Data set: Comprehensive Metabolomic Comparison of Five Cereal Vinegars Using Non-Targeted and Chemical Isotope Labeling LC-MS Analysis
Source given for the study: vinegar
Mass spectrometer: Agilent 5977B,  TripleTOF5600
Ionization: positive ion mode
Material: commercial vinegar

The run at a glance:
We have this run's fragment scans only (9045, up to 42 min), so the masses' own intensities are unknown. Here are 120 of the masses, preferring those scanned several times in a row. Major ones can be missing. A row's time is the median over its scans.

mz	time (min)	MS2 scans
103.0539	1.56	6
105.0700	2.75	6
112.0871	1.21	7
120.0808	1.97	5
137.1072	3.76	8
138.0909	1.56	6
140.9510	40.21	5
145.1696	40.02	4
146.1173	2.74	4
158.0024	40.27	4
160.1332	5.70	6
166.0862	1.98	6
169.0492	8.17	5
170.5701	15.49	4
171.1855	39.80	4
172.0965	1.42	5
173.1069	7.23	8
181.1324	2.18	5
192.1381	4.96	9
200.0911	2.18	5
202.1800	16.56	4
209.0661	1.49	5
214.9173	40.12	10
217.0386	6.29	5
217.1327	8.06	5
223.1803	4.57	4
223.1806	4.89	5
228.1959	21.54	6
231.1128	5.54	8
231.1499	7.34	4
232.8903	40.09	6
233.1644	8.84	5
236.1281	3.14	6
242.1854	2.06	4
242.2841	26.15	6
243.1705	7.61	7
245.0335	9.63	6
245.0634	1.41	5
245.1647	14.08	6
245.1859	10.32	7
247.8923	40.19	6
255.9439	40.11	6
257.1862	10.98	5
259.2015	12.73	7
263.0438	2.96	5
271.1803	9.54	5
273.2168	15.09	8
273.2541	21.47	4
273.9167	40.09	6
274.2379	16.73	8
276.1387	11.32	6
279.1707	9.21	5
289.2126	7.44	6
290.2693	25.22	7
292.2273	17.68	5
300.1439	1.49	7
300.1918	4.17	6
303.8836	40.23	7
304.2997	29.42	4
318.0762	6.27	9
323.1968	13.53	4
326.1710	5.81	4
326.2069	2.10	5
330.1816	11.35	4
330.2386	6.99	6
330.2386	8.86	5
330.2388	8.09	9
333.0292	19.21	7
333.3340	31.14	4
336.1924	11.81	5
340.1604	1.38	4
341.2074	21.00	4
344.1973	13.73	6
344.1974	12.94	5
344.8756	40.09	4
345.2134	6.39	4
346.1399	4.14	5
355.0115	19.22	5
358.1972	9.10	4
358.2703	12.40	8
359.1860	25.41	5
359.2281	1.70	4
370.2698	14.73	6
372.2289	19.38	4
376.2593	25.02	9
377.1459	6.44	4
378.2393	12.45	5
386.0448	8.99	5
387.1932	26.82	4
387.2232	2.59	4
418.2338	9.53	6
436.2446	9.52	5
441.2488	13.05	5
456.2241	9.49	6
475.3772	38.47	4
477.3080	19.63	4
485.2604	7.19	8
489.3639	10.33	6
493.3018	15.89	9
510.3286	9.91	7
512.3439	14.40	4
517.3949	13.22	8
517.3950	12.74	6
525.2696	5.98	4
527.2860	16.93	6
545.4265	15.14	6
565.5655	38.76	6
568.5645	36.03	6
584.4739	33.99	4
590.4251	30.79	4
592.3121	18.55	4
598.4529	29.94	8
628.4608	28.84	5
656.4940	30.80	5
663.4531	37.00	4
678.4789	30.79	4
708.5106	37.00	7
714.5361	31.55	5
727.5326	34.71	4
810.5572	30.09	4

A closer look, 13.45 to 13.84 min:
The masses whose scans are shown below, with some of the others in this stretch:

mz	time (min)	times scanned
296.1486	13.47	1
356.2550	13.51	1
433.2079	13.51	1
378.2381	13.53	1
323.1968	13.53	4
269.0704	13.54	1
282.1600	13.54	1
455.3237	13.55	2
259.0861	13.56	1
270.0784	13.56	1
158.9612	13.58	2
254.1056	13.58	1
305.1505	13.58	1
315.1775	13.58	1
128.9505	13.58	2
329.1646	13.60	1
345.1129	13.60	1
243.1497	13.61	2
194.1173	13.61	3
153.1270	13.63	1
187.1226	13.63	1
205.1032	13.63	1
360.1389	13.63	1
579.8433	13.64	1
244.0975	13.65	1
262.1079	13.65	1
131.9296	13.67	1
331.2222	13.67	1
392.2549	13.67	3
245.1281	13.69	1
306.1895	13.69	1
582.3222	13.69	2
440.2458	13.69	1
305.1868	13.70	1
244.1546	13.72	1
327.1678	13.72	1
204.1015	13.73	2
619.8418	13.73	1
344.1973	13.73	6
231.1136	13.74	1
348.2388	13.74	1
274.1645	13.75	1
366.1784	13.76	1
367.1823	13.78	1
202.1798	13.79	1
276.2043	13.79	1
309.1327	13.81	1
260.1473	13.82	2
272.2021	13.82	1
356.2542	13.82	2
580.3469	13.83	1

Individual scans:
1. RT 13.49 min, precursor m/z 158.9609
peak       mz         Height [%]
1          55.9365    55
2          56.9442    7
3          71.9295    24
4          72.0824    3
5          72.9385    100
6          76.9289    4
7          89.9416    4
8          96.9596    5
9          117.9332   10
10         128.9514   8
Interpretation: Reads as inorganic or metal-containing ion. Estimated probability 0.80.

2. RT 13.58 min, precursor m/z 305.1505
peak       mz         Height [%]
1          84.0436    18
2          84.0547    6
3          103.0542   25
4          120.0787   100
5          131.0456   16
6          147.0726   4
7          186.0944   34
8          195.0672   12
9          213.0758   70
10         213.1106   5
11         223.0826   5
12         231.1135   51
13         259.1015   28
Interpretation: By mass alone: 103.0542 C8H7+, 84.0547 C3H6N3+.

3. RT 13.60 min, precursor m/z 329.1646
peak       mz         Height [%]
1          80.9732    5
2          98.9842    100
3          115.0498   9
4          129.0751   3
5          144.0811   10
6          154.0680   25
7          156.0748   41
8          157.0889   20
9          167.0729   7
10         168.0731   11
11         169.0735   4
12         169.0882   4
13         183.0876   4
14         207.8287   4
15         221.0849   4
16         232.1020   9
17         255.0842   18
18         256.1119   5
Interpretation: By mass alone: 144.0811 C10H10N+, 115.0498 C4H7N2O2+.

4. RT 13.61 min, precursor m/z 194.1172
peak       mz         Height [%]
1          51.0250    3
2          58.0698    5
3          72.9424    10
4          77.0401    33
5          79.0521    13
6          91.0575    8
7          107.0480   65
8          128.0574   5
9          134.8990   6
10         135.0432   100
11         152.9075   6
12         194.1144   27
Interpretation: Ion formula probably C11H16NO2+. The call may need more than this one scan.

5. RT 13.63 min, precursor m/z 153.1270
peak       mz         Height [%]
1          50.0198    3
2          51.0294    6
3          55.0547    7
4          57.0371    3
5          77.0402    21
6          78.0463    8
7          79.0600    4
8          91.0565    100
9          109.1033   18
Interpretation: Ion formula C10H17O+; adduct and structure open. Much of the strong signal is not assigned to this ion.

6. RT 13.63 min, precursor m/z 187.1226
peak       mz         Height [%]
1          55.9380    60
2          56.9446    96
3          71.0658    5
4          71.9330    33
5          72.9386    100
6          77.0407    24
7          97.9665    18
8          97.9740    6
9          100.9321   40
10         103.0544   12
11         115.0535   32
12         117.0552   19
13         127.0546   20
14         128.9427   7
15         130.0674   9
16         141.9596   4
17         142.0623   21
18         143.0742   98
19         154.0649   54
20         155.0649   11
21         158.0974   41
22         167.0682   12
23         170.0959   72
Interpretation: Ion C12H15N2+, likely [M+H]+ of C12H14N2; structure open. Much of the strong signal is not assigned to this ion.

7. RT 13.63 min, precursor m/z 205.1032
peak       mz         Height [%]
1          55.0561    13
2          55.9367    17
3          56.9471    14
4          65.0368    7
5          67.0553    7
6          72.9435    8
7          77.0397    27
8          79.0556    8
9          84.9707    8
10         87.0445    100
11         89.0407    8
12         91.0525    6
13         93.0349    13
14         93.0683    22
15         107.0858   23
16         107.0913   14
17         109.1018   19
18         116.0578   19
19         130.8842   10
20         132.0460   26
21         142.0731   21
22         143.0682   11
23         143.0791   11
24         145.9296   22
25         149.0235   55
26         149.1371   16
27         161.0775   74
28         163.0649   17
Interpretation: By mass alone: 107.0858 C8H11+, 67.0553 C5H7+.

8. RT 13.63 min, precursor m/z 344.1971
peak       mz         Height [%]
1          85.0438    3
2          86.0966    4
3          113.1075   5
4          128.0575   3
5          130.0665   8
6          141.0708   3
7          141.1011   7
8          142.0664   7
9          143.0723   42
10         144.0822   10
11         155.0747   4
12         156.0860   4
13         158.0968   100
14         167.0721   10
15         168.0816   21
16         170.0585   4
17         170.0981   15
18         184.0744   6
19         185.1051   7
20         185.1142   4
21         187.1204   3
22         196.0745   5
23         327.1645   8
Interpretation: Peaks explained: 168.0816 C12H10N+, 158.0968 C11H12N+, 144.0822 C10H10N+. Ion C19H26N3O3+, likely [M+H]+ of C19H25N3O3; structure open. Estimated probability 0.99.
Ranked candidates for C19H25N3O3 [M+H]+: CC(C)CC(NC(=O)C1Cc2c([nH]c3ccccc23)C(C)N1)C(=O)O (in silico) (8%); CCC(C)C(NC(=O)C1Cc2c([nH]c3ccccc23)C(C)N1)C(=O)O (in silico) (5%); none of these (87%)

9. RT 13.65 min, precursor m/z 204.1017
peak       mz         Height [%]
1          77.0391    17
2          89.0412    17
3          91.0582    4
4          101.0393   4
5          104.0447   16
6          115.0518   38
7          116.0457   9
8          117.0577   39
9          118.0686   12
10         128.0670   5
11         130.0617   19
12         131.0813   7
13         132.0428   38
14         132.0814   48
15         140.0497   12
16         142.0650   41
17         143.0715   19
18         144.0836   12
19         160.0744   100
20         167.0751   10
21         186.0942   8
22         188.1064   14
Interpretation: Assigned ions: 142.0650 C10H8N+, 140.0497 C10H6N+, 132.0814 C9H10N+, 101.0393 C8H5+, 77.0391 C6H5+. Ion C12H14NO2+, likely [M+H]+ of C12H13NO2; structure open.

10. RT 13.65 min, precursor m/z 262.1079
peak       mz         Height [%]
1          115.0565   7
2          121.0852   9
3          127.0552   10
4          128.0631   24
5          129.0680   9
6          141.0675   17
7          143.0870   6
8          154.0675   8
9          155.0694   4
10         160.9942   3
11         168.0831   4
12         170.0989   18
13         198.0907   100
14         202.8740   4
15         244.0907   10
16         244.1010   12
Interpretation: Ion C14H16NO4+, likely [M+H]+ of C14H15NO4; structure open. Estimated probability 0.79.

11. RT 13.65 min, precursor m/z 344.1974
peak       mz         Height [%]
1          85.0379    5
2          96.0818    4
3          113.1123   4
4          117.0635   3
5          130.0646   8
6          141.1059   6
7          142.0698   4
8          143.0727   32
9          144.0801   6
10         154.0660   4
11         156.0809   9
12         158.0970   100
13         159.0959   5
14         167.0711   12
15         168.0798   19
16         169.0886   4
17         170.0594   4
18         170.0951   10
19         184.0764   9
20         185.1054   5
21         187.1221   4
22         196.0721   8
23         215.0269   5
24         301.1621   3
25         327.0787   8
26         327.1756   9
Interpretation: Assigned product ions: 184.0764 C12H10NO+, 167.0711 C9H11O3+, 158.0970 C11H12N+, 156.0809 C11H10N+. Ion C19H26N3O3+, likely [M+H]+ of C19H25N3O3; structure open. Estimated probability 0.99.
Ranked candidates for C19H25N3O3 [M+H]+: CC(C)CC(NC(=O)C1Cc2c([nH]c3ccccc23)C(C)N1)C(=O)O (in silico) (8%); CCC(C)C(NC(=O)C1Cc2c([nH]c3ccccc23)C(C)N1)C(=O)O (in silico) (5%); none of these (87%)

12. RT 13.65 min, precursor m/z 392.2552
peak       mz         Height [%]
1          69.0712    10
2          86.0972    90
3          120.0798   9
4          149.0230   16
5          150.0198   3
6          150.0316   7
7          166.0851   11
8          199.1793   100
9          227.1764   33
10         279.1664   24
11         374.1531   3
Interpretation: Fragment formulas: 227.1764 C12H23N2O2+, 149.0230 C8H5O3+, 120.0798 C8H10N+, 86.0972 C5H12N+. Ion formula C21H34N3O4+; adduct and structure open.

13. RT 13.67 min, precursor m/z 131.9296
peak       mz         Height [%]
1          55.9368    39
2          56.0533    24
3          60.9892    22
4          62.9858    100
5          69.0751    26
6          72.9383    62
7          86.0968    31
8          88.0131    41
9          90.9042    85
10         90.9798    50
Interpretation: Reads as inorganic or metal-containing ion. Estimated probability 0.80.

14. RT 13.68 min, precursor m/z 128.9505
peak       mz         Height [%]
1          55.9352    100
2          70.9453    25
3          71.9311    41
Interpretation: Reads as inorganic or metal-containing ion. Estimated probability 0.80.

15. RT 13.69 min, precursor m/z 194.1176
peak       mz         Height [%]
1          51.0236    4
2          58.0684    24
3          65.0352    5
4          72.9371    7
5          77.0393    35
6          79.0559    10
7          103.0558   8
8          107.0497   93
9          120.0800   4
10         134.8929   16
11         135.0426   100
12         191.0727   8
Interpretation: Ion formula probably C11H16NO2+. The call may need more than this one scan.

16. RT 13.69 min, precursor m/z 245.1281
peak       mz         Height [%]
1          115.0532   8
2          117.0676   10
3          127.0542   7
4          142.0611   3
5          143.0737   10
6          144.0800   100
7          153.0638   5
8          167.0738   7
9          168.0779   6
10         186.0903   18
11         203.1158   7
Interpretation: Ion C14H17N2O2+, likely [M+H]+ of C14H16N2O2; structure open. Estimated probability 0.97.
Ranked candidates for C14H16N2O2 [M+H]+: N-[2-(1H-indol-3-yl)ethyl]-2-oxobutanamide, CCC(=O)C(=O)NCCc1c[nH]c2ccccc12 (8%); N,N-Diacyltryptamine, CC(=O)N(CCc1c[nH]c2ccccc12)C(C)=O (8%); N-[2-(1H-indol-3-yl)ethyl]-3-oxobutanamide, CC(=O)CC(=O)NCCc1c[nH]c2ccccc12 (6%); CC(C=O)C(=O)NCCc1c[nH]c2ccccc12 (in silico) (3%); none of these (75%)

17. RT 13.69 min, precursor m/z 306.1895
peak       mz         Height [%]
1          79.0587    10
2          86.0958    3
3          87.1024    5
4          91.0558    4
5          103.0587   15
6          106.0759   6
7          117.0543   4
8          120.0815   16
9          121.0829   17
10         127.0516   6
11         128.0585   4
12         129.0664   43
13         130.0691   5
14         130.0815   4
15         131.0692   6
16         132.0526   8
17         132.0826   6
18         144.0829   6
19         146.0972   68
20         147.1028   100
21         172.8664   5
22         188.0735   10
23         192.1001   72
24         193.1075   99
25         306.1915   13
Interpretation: Ion formula probably C17H25N2O3+. What was isolated is the M+1 isotope of that ion. Estimated probability 0.85.

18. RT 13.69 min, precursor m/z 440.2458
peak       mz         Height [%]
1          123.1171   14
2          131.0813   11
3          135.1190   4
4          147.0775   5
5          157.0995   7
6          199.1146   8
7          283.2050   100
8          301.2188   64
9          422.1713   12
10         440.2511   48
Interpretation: Fragments: 283.2050 C20H27O+, 199.1146 C11H19OS+, 123.1171 C9H15+. Ion formula C23H38NO5S+; adduct and structure open. Estimated probability 0.94.

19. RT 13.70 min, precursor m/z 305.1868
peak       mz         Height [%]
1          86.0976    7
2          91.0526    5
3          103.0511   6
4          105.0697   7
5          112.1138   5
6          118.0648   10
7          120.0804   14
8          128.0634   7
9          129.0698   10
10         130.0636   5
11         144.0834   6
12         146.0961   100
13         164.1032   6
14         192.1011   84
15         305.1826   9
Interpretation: Assigned ions: 192.1011 C11H14NO2+, 146.0961 C10H12N+. Ion C17H25N2O3+, likely [M+H]+ of C17H24N2O3; structure open. Estimated probability 0.73. Class: Carboxylic acids and derivatives.

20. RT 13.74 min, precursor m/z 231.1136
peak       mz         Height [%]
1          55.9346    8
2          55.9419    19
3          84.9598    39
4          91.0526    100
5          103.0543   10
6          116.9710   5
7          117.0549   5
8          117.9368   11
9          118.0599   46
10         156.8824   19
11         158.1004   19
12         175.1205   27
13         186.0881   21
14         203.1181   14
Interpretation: Ion formula probably C13H15N2O2+. The call may need more than this one scan. Much of the strong signal is not assigned to this ion.

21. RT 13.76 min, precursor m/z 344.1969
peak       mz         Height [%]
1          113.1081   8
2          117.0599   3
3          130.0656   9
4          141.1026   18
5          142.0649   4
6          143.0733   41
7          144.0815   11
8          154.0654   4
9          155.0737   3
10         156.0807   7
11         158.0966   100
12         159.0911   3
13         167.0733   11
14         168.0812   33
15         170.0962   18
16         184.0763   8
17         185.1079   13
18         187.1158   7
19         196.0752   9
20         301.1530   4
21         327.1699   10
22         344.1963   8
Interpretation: Ion C19H26N3O3+, likely [M+H]+ of C19H25N3O3; structure open. Estimated probability 1.00.
Ranked candidates for C19H25N3O3 [M+H]+: CC(C)CC(NC(=O)C1Cc2c([nH]c3ccccc23)C(C)N1)C(=O)O (in silico) (8%); CCC(C)C(NC(=O)C1Cc2c([nH]c3ccccc23)C(C)N1)C(=O)O (in silico) (5%); none of these (87%)

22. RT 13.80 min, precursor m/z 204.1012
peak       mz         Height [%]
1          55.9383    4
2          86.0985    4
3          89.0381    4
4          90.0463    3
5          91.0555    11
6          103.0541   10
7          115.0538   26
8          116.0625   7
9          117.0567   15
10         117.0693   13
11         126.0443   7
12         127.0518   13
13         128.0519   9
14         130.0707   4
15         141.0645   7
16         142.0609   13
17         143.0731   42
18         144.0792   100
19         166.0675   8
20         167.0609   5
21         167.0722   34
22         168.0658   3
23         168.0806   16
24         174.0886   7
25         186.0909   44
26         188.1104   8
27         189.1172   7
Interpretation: Assigned product ions: 186.0909 C12H12NO+, 115.0538 C9H7+. Ion C12H14NO2+, likely [M+H]+ of C12H13NO2; structure open. Estimated probability 0.91.

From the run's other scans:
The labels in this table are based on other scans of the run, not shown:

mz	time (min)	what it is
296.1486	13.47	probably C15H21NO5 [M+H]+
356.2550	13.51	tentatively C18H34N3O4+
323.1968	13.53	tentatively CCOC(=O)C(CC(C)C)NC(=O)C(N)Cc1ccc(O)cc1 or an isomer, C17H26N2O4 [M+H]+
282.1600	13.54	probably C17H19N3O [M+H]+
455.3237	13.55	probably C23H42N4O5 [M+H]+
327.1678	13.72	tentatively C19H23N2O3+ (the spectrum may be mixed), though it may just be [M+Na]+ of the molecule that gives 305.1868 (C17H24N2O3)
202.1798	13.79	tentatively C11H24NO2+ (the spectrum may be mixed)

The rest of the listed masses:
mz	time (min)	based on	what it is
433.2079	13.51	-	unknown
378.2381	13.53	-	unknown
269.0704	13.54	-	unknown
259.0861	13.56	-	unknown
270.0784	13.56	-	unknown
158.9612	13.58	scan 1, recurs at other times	probably an inorganic or metal-containing ion (perhaps background, or a peak's tail)
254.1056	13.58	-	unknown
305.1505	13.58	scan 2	unknown
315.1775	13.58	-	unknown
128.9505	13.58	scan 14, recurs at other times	probably an inorganic or metal-containing ion (perhaps background, or a peak's tail)
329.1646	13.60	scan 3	unknown
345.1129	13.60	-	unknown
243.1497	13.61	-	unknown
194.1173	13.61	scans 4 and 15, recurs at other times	tentatively C11H16NO2+ (perhaps background, or a peak's tail)
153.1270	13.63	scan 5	probably C10H17O+ (the spectrum may be mixed)
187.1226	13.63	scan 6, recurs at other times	probably C12H14N2 [M+H]+ (the spectrum may be mixed) (perhaps background, or a peak's tail)
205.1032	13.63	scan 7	unknown
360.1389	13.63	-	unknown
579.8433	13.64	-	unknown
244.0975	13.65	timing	probably [M+H-H2O]+ of the molecule that gives 262.1079 (C14H15NO4)
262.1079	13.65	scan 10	probably C14H15NO4 [M+H]+
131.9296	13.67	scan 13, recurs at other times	probably an inorganic or metal-containing ion (perhaps background, or a peak's tail)
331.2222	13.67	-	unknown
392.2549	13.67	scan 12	probably C21H34N3O4+
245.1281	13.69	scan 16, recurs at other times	probably C14H16N2O2 [M+H]+ (perhaps background, or a peak's tail)
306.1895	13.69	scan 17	perhaps an isotope peak of C17H25N2O3+
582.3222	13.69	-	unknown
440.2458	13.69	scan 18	C23H38NO5S+
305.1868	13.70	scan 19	probably C17H24N2O3 [M+H]+
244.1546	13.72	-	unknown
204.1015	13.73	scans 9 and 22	probably C12H13NO2 [M+H]+
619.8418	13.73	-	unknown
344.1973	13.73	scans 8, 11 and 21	probably C19H25N3O3 [M+H]+
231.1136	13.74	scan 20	tentatively C13H15N2O2+ (the spectrum may be mixed)
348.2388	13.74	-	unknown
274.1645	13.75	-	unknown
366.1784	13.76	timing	probably [M+Na]+ of the molecule that gives 344.1973 (C19H25N3O3)
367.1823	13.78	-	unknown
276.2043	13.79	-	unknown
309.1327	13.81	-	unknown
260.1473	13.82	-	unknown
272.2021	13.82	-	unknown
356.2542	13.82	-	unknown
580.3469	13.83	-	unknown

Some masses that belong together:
- At 13.65 min, 2 masses probably come from one molecule, C14H15NO4: 262.1079 [M+H]+ and 244.0975 [M+H-H2O]+.
- At 13.73 min, 2 masses probably come from one molecule, C19H25N3O3: 344.1973 [M+H]+ and 366.1784 [M+Na]+.